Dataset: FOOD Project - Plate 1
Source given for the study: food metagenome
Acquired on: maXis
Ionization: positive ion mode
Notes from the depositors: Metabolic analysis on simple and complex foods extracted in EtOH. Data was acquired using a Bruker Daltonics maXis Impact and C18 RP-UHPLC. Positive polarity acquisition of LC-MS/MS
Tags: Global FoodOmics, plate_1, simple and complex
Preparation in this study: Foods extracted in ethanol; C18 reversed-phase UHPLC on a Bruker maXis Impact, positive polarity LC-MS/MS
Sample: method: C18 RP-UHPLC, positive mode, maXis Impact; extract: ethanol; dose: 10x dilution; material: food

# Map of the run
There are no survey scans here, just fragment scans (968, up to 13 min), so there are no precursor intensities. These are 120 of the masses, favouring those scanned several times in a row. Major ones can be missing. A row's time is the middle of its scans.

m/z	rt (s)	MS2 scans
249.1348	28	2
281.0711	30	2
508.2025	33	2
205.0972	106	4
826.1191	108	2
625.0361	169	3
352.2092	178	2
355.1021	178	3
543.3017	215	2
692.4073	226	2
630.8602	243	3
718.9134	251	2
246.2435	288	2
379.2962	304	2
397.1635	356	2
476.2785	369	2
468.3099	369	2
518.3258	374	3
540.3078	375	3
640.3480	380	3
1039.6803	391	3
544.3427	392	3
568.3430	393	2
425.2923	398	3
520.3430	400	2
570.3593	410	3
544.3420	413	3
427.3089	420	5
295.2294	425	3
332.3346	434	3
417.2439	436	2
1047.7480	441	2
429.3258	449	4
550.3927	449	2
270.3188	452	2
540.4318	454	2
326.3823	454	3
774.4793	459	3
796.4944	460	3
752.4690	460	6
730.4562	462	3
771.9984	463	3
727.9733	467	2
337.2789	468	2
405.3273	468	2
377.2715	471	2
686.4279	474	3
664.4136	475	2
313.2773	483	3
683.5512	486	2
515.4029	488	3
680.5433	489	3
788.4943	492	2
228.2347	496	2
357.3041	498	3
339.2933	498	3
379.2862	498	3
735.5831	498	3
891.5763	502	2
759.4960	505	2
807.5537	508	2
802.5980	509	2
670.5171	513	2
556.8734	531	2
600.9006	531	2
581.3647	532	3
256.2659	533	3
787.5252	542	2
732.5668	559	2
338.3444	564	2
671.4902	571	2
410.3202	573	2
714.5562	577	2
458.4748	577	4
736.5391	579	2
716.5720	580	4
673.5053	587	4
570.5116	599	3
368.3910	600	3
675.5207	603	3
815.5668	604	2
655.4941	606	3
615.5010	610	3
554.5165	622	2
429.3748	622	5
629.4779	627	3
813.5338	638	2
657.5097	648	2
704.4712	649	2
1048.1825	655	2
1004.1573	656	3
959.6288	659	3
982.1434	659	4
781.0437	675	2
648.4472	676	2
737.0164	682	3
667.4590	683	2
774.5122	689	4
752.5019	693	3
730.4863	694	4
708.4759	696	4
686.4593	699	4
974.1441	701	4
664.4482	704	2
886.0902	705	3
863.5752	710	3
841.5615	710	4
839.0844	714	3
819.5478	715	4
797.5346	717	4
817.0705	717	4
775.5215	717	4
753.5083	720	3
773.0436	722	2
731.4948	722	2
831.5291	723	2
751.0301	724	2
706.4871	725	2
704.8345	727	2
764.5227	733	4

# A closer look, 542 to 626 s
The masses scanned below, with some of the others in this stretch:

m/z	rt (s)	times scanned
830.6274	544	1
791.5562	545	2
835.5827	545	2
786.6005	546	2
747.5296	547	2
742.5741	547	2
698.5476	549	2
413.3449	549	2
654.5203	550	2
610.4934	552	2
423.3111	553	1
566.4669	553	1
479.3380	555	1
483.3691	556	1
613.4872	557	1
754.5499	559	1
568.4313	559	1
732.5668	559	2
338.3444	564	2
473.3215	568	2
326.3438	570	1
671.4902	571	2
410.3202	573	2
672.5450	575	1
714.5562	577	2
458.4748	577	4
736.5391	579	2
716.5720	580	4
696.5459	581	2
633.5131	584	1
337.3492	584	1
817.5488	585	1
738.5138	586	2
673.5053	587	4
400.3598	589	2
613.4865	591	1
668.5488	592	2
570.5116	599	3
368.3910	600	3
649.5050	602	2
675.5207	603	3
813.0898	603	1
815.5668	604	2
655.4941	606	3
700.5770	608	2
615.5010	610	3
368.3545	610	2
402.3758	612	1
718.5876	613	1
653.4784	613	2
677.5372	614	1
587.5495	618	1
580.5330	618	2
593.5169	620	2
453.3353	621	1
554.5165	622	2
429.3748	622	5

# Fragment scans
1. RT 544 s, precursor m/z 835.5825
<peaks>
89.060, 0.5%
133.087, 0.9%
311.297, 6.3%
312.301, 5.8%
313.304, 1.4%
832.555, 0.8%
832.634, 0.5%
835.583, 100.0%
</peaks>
[M+Na]+ of C42H84O14; a weak lead is CCCCCCCCCCCCCCCCCC(=O)OCCOCCOCCOCCOCCOCCOCCOCCOCCOCCOCCOCCO or something close to it. Confidence 0.65. Class: Fatty Acyls. This ion alone may not settle the call.
Peaks:
  89.060 C4H9O2+
  133.087 C6H13O3+
  311.297 C20H39O2+
  835.583 precursor

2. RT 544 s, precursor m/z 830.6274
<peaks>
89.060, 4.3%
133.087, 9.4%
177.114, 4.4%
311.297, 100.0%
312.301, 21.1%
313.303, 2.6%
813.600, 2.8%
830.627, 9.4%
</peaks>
Elutes with scan 1, and together they fit one molecule, C42H84O14, as [M+Na]+ there and [M+NH4]+ here. [M+NH4]+ of C42H84O14; probably CCCCCCCCCCCCCCCCCC(=O)OCCOCCOCCOCCOCCOCCOCCOCCOCCOCCOCCOCCO or a near isomer. Confidence 0.72. Class: Fatty Acyls.
Peaks:
  89.060 C4H9O2+
  133.087 C6H13O3+
  177.114 C8H17O4+
  311.297 C20H39O2+
  830.627 precursor

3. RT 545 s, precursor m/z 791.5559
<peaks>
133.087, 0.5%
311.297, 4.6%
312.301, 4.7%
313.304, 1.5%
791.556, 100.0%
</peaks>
[M+Na]+ of C40H80O13; a weak lead is CCCCCCCCCCCCCCCCCC(=O)OCCOCCOCCOCCOCCOCCOCCOCCOCCOCCOCCO or something close to it. This ion alone may not settle the call. Confidence 0.61.
Peaks:
  133.087 C6H13O3+
  311.297 C20H39O2+
  791.556 precursor

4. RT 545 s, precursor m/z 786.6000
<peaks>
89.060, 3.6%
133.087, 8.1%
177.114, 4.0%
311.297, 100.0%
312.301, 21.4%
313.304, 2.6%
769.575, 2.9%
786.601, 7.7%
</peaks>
Comes out with scan 3, and the two masses fit one molecule, C40H80O13, as [M+Na]+ there and [M+NH4]+ here. [M+NH4]+ of C40H80O13; a weak lead is CCCCCCCCCCCCCCCCCC(=O)OCCOCCOCCOCCOCCOCCOCCOCCOCCOCCOCCO or something close to it. Confidence 0.68. Class: Fatty Acyls.
Peaks:
  133.087 C6H13O3+
  177.114 C8H17O4+
  311.297 C20H39O2+
  786.601 precursor

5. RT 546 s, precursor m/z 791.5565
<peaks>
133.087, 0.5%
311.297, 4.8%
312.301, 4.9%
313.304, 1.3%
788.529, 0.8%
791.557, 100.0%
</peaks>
[M+Na]+ of C40H80O13; a weak lead is CCCCCCCCCCCCCCCCCC(=O)OCCOCCOCCOCCOCCOCCOCCOCCOCCOCCOCCO or something close to it. This ion alone may not settle the call. Confidence 0.57.
Peaks:
  133.087 C6H13O3+
  311.297 C20H39O2+
  791.557 precursor

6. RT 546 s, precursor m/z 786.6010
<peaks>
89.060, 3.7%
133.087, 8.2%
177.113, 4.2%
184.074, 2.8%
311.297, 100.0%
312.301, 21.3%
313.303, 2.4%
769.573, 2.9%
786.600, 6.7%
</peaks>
Elutes with scan 3, and together they fit one molecule, C40H80O13, as [M+Na]+ there and [M+NH4]+ here. [M+NH4]+ of C40H80O13; a weak lead is CCCCCCCCCCCCCCCCCC(=O)OCCOCCOCCOCCOCCOCCOCCOCCOCCOCCOCCO or something close to it. Confidence 0.68. Class: Fatty Acyls.
Peaks:
  133.087 C6H13O3+
  177.113 C8H17O4+
  311.297 C20H39O2+
  786.600 precursor

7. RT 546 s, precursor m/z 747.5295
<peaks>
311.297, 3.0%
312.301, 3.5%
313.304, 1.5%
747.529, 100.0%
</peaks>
C38H76NaO12+; most likely C38H76O12 as [M+Na]+. No structure assigned. Confidence 0.72.
Peaks:
  311.297 C20H39O2+
  747.529 precursor
Possible structures for C38H76O12 [M+Na]+ (probability):
  0.41 CCCCCCCCCCCCCCCCCC(=O)OCCOCCOCCOCCOCCOCCOCCOCCOCCOCCO
  0.59 not listed

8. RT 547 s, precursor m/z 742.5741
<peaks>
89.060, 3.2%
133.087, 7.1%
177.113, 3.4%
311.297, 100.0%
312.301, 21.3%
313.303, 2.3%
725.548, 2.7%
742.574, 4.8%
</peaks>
Elutes with scan 7, and together they fit one molecule, C38H76O12, as [M+Na]+ there and [M+NH4]+ here. [M+NH4]+ of C38H76O12; a weak lead is CCCCCCCCCCCCCCCCCC(=O)OCCOCCOCCOCCOCCOCCOCCOCCOCCOCCO or something close to it. Confidence 0.69. Class: Fatty Acyls.
Peaks:
  133.087 C6H13O3+
  311.297 C20H39O2+
  742.574 precursor

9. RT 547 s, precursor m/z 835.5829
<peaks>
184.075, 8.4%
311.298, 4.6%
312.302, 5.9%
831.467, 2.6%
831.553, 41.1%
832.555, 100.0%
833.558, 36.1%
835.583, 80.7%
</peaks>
Comes out with scan 2, and the two masses fit one molecule, C42H84O14, as [M+NH4]+ there and [M+Na]+ here. So this ion is probably C42H84NaO14+.

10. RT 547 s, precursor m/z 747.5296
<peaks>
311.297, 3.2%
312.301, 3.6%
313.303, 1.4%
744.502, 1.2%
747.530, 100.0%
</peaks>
Comes out with scan 8, and together they fit one molecule, C38H76O12, as [M+NH4]+ there and [M+Na]+ here. That would make the ion C38H76NaO12+.
Peaks:
  311.297 C20H39O2+
  747.530 precursor
Possible structures for C38H76O12 [M+Na]+ (probability):
  0.41 CCCCCCCCCCCCCCCCCC(=O)OCCOCCOCCOCCOCCOCCOCCOCCOCCOCCO
  0.59 not listed

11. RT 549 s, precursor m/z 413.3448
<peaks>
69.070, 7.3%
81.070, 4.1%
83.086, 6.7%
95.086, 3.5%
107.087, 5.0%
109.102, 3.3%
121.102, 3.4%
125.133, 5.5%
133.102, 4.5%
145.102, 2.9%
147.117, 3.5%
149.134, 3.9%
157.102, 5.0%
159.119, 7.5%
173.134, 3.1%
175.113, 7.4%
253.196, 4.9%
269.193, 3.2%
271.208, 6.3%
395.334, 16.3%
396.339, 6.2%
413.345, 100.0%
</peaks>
C28H45O2+; most likely C28H44O2 as [M+H]+. No structure assigned. Confidence 0.86. Class: Steroids and steroid derivatives.
Peaks:
  69.070 C5H9+
  81.070 C6H9+
  83.086 C6H11+
  95.086 C7H11+
  107.087 C8H11+
  109.102 C8H13+
  121.102 C9H13+
  125.133 C9H17+
  133.102 C10H13+
  145.102 C11H13+
  147.117 C11H15+
  149.134 C11H17+
  157.102 C12H13+
  173.134 C13H17+
  175.113 C12H15O+
  253.196 C19H25+
  269.193 C19H25O+
  271.208 C19H27O+
  395.334 C28H43O+
  413.345 precursor

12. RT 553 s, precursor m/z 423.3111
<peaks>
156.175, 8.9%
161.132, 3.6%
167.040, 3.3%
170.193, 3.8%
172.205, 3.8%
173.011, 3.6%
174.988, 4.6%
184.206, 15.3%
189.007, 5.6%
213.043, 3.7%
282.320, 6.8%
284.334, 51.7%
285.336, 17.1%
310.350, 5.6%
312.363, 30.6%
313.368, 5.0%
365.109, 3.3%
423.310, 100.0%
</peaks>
Fragments with one fitting formula: 172.205 C11H26N+, 156.175 C10H22N+.

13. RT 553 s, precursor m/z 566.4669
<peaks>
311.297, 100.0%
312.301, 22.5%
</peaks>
[M+NH4]+ of C30H60O8; probably CCCCCCCCCCCCCCCCCC(=O)OCCOCCOCCOCCOCCOCCO or a near isomer. Confidence 0.72.
Peaks:
  311.297 C20H39O2+

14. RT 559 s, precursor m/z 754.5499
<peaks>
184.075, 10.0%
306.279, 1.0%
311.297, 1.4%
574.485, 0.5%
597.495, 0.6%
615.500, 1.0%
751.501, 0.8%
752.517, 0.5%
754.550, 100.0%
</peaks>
Formula candidates: C42H76NO10+ 0.31.

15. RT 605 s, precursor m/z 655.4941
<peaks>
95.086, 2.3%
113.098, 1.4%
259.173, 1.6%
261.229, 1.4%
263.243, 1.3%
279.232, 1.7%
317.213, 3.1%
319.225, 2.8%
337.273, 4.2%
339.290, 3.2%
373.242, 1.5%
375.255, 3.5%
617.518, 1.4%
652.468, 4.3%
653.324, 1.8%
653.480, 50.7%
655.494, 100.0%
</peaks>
Ion formula probably C39H68NaO6+. This scan alone may not settle the call.

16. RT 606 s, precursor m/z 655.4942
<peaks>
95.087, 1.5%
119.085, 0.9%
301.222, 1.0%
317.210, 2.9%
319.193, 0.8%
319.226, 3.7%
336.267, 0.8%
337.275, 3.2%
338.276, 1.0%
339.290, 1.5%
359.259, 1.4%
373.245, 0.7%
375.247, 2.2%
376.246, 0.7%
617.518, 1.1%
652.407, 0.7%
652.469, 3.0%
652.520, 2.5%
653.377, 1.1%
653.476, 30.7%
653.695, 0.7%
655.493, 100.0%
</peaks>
Ion formula probably C39H68NaO6+. This scan alone may not settle the call.

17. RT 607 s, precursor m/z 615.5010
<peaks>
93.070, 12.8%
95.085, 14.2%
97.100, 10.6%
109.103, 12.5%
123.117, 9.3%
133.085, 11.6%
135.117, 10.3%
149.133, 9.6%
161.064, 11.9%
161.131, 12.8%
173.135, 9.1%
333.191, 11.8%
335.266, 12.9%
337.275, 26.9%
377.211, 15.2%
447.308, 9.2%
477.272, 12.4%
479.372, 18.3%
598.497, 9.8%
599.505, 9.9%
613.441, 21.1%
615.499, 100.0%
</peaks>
Ion formula probably C39H67O5+. Confidence 0.54.
Peaks:
  93.070 C7H9+
  95.085 C7H11+
  97.100 C7H13+
  109.103 C8H13+
  123.117 C9H15+
  135.117 C10H15+
  149.133 C11H17+
  161.131 C12H17+
  337.275 C21H37O3+
  447.308 C27H43O5+
  479.372 C29H51O5+
  615.499 precursor

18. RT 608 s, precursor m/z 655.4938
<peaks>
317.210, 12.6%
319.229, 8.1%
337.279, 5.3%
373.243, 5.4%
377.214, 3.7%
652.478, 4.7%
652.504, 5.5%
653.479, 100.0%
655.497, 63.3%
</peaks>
Ion formula probably C39H68NaO6+. This scan alone may not settle the call.

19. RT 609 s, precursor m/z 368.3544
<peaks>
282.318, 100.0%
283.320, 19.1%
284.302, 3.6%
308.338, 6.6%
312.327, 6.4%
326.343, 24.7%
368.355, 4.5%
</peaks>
C23H46NO2+; most likely C23H45NO2 as [M+H]+. No structure assigned. Confidence 0.74.
Peaks:
  282.318 C19H40N+
  312.327 C20H42NO+
  326.343 C21H44NO+
  368.355 precursor

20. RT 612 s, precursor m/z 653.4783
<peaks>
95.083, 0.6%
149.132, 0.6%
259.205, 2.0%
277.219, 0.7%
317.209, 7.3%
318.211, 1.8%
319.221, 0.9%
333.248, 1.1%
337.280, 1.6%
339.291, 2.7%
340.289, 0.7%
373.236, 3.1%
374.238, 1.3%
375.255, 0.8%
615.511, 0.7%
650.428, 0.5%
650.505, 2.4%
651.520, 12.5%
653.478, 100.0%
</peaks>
Ion formula probably C39H66NaO6+. This scan alone may not settle the call.

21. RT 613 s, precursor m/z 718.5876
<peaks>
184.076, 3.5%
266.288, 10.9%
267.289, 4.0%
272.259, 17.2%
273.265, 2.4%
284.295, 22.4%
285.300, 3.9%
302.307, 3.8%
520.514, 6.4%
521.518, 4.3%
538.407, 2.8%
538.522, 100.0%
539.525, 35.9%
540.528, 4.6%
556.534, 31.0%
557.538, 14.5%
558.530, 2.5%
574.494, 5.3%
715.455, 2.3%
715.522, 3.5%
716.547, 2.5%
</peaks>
Tentatively the lipid HexCer 34:0;O3 (C40H79NO9, [M+H]+). Confidence 0.56.
Peaks:
  272.259 C16H34NO2+
  284.295 C18H38NO+
  520.514 C34H66NO2+
  538.522 C34H68NO3+
  556.534 C34H70NO4+

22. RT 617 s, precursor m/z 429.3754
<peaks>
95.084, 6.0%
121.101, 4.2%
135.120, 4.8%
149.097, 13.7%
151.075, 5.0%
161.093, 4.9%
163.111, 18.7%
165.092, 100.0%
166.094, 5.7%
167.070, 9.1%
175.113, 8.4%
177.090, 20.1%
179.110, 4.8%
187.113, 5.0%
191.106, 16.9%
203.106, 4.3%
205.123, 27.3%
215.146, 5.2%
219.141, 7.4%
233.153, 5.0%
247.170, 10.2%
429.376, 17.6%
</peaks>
Composition C29H49O2+; not identified further. Confidence 0.94. Class: Prenol lipids. This scan alone may not settle the call.
Peaks:
  95.084 C7H11+
  121.101 C9H13+
  149.097 C10H13O+
  151.075 C9H11O2+
  163.111 C11H15O+
  165.092 C10H13O2+
  175.113 C12H15O+
  177.090 C11H13O2+
  187.113 C13H15O+
  191.106 C12H15O2+
  203.106 C13H15O2+
  205.123 C13H17O2+
  233.153 C15H21O2+
  247.170 C16H23O2+
  429.376 precursor

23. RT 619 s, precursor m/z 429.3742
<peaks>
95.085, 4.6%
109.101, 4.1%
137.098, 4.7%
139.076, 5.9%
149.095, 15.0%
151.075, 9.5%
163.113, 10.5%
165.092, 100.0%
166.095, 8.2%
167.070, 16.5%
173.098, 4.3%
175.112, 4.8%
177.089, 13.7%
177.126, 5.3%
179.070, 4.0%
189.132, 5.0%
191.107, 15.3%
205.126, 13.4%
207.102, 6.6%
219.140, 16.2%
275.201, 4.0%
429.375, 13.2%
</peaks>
Ion formula probably C29H49O2+. Confidence 0.58.
Peaks:
  95.085 C7H11+
  109.101 C8H13+
  137.098 C9H13O+
  139.076 C8H11O2+
  149.095 C10H13O+
  151.075 C9H11O2+
  163.113 C11H15O+
  165.092 C10H13O2+
  175.112 C12H15O+
  177.126 C12H17O+
  191.107 C12H15O2+
  219.140 C14H19O2+
  429.375 precursor

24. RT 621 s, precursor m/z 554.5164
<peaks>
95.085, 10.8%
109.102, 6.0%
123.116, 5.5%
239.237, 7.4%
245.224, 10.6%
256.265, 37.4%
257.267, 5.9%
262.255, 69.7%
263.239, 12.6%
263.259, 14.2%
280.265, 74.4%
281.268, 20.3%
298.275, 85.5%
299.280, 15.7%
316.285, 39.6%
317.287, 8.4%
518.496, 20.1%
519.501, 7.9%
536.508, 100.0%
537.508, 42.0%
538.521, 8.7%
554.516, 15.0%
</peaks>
Tentatively the lipid Cer 34:1;O3 (C34H67NO4, [M+H]+). Confidence 0.61.
Peaks:
  95.085 C7H11+
  109.102 C8H13+
  123.116 C9H15+
  239.237 C16H31O+
  245.224 C18H29+
  256.265 C16H34NO+
  262.255 C18H32N+
  263.239 C18H31O+
  280.265 C18H34NO+
  298.275 C18H36NO2+
  316.285 C18H38NO3+
  518.496 C34H64NO2+
  536.508 C34H66NO3+
  554.516 precursor

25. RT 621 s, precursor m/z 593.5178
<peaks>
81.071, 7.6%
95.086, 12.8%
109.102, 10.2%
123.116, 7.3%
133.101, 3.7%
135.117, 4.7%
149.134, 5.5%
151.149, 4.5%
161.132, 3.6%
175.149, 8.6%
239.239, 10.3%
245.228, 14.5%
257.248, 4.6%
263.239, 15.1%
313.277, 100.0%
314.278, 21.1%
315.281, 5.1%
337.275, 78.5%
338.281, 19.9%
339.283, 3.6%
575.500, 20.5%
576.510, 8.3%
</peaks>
Ion formula probably C37H69O5+.
Peaks:
  81.071 C6H9+
  95.086 C7H11+
  109.102 C8H13+
  123.116 C9H15+
  135.117 C10H15+
  149.134 C11H17+
  151.149 C11H19+
  175.149 C13H19+
  239.239 C16H31O+
  245.228 C18H29+
  257.248 C16H33O2+
  263.239 C18H31O+
  313.277 C19H37O3+
  337.275 C21H37O3+
  575.500 C37H67O4+

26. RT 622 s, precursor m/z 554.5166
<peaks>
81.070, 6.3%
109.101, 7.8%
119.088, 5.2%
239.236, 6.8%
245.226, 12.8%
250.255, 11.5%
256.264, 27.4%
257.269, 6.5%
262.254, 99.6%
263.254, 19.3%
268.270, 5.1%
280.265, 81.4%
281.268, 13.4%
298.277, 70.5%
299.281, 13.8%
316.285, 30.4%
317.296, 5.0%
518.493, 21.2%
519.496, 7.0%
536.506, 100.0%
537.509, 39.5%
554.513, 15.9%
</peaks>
Tentatively the lipid Cer 34:1;O3 (C34H67NO4, [M+H]+). Confidence 0.61.
Peaks:
  81.070 C6H9+
  109.101 C8H13+
  239.236 C16H31O+
  245.226 C18H29+
  250.255 C17H32N+
  256.264 C16H34NO+
  262.254 C18H32N+
  280.265 C18H34NO+
  298.277 C18H36NO2+
  316.285 C18H38NO3+
  518.493 C34H64NO2+
  536.506 C34H66NO3+
  554.513 precursor

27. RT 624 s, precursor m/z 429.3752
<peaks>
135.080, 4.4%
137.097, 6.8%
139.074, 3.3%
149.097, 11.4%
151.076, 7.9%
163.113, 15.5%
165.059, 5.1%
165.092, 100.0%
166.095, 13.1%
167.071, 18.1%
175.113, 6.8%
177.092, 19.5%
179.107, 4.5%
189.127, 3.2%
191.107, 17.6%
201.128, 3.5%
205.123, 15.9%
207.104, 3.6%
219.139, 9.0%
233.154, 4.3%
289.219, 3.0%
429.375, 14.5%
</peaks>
Ion formula probably C29H49O2+. Confidence 0.58.
Peaks:
  135.080 C9H11O+
  137.097 C9H13O+
  149.097 C10H13O+
  151.076 C9H11O2+
  163.113 C11H15O+
  165.092 C10H13O2+
  175.113 C12H15O+
  177.092 C11H13O2+
  179.107 C11H15O2+
  191.107 C12H15O2+
  205.123 C13H17O2+
  219.139 C14H19O2+
  233.154 C15H21O2+
  429.375 precursor

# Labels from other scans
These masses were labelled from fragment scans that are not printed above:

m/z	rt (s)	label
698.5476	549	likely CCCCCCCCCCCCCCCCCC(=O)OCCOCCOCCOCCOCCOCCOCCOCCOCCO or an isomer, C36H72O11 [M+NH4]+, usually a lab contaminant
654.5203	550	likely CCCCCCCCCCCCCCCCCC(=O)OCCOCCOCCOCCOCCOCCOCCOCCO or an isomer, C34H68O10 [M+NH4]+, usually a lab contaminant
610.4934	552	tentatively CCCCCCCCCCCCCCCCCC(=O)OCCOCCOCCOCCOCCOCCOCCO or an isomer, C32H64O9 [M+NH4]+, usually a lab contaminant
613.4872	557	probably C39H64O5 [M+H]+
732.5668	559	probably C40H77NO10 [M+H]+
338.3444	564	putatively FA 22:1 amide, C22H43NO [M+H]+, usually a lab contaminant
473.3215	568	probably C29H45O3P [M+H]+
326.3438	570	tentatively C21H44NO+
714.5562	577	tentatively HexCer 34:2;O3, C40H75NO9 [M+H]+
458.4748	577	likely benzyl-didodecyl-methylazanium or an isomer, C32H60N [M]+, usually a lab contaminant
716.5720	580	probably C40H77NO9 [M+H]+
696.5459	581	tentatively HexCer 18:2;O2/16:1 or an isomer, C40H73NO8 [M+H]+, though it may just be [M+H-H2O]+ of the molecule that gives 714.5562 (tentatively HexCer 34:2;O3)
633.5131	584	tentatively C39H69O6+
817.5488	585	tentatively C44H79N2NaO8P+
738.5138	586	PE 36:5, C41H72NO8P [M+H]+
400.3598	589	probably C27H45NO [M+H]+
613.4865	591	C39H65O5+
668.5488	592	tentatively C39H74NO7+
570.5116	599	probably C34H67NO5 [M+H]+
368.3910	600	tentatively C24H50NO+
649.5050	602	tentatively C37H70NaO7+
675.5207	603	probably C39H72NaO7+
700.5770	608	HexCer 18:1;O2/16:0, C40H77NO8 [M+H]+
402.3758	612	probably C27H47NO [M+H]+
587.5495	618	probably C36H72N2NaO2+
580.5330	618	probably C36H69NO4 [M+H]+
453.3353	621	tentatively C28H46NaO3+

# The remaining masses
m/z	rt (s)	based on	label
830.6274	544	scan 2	likely CCCCCCCCCCCCCCCCCC(=O)OCCOCCOCCOCCOCCOCCOCCOCCOCCOCCOCCOCCO or an isomer, C42H84O14 [M+NH4]+, usually a lab contaminant
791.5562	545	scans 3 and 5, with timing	probably [M+Na]+ of the molecule that gives 786.6005 (C40H80O13), usually a lab contaminant
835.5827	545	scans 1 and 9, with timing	probably [M+Na]+ of the molecule that gives 830.6274 (C42H84O14), usually a lab contaminant
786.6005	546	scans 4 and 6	tentatively CCCCCCCCCCCCCCCCCC(=O)OCCOCCOCCOCCOCCOCCOCCOCCOCCOCCOCCO or an isomer, C40H80O13 [M+NH4]+, usually a lab contaminant
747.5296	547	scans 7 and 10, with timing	probably [M+Na]+ of the molecule that gives 742.5741 (C38H76O12), usually a lab contaminant
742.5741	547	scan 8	tentatively CCCCCCCCCCCCCCCCCC(=O)OCCOCCOCCOCCOCCOCCOCCOCCOCCOCCO or an isomer, C38H76O12 [M+NH4]+, usually a lab contaminant
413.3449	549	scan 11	probably C28H44O2 [M+H]+
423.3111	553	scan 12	unassigned
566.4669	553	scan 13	likely CCCCCCCCCCCCCCCCCC(=O)OCCOCCOCCOCCOCCOCCO or an isomer, C30H60O8 [M+NH4]+, usually a lab contaminant
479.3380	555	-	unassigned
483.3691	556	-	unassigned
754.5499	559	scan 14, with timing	probably [M+Na]+ of the molecule that gives 732.5668 (C40H77NO10)
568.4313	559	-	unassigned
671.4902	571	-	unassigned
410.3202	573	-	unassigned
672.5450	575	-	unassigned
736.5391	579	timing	probably [M+Na]+ of the molecule that gives 714.5562 (tentatively HexCer 34:2;O3)
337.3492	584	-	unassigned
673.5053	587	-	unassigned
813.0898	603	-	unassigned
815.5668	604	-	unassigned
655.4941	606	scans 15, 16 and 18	tentatively C39H68NaO6+
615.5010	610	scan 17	tentatively C39H67O5+
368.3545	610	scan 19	probably C23H45NO2 [M+H]+
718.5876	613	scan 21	tentatively HexCer 34:0;O3, C40H79NO9 [M+H]+
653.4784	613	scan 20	tentatively C39H66NaO6+
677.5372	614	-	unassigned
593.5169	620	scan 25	tentatively C37H69O5+
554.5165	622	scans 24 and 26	tentatively Cer 34:1;O3, C34H67NO4 [M+H]+
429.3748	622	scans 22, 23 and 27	probably C29H49O2+

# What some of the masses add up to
- At 544 s, 2 masses probably come from one molecule, likely CCCCCCCCCCCCCCCCCC(=O)OCCOCCOCCOCCOCCOCCOCCOCCOCCOCCOCCOCCO or an isomer (C42H84O14), usually a lab contaminant: 830.6274 [M+NH4]+ and 835.5827 [M+Na]+.
- At 546 s, 2 masses probably come from one molecule, tentatively CCCCCCCCCCCCCCCCCC(=O)OCCOCCOCCOCCOCCOCCOCCOCCOCCOCCOCCO or an isomer (C40H80O13), usually a lab contaminant: 786.6005 [M+NH4]+ and 791.5562 [M+Na]+.
- At 547 s, 2 masses probably come from one molecule, tentatively CCCCCCCCCCCCCCCCCC(=O)OCCOCCOCCOCCOCCOCCOCCOCCOCCOCCO or an isomer (C38H76O12), usually a lab contaminant: 742.5741 [M+NH4]+ and 747.5296 [M+Na]+.
- At 559 s, 2 masses probably come from one molecule, C40H77NO10: 732.5668 [M+H]+ and 754.5499 [M+Na]+.
- At 577 s, 2 masses probably come from one molecule, tentatively HexCer 34:2;O3 (C40H75NO9): 714.5562 [M+H]+ and 736.5391 [M+Na]+.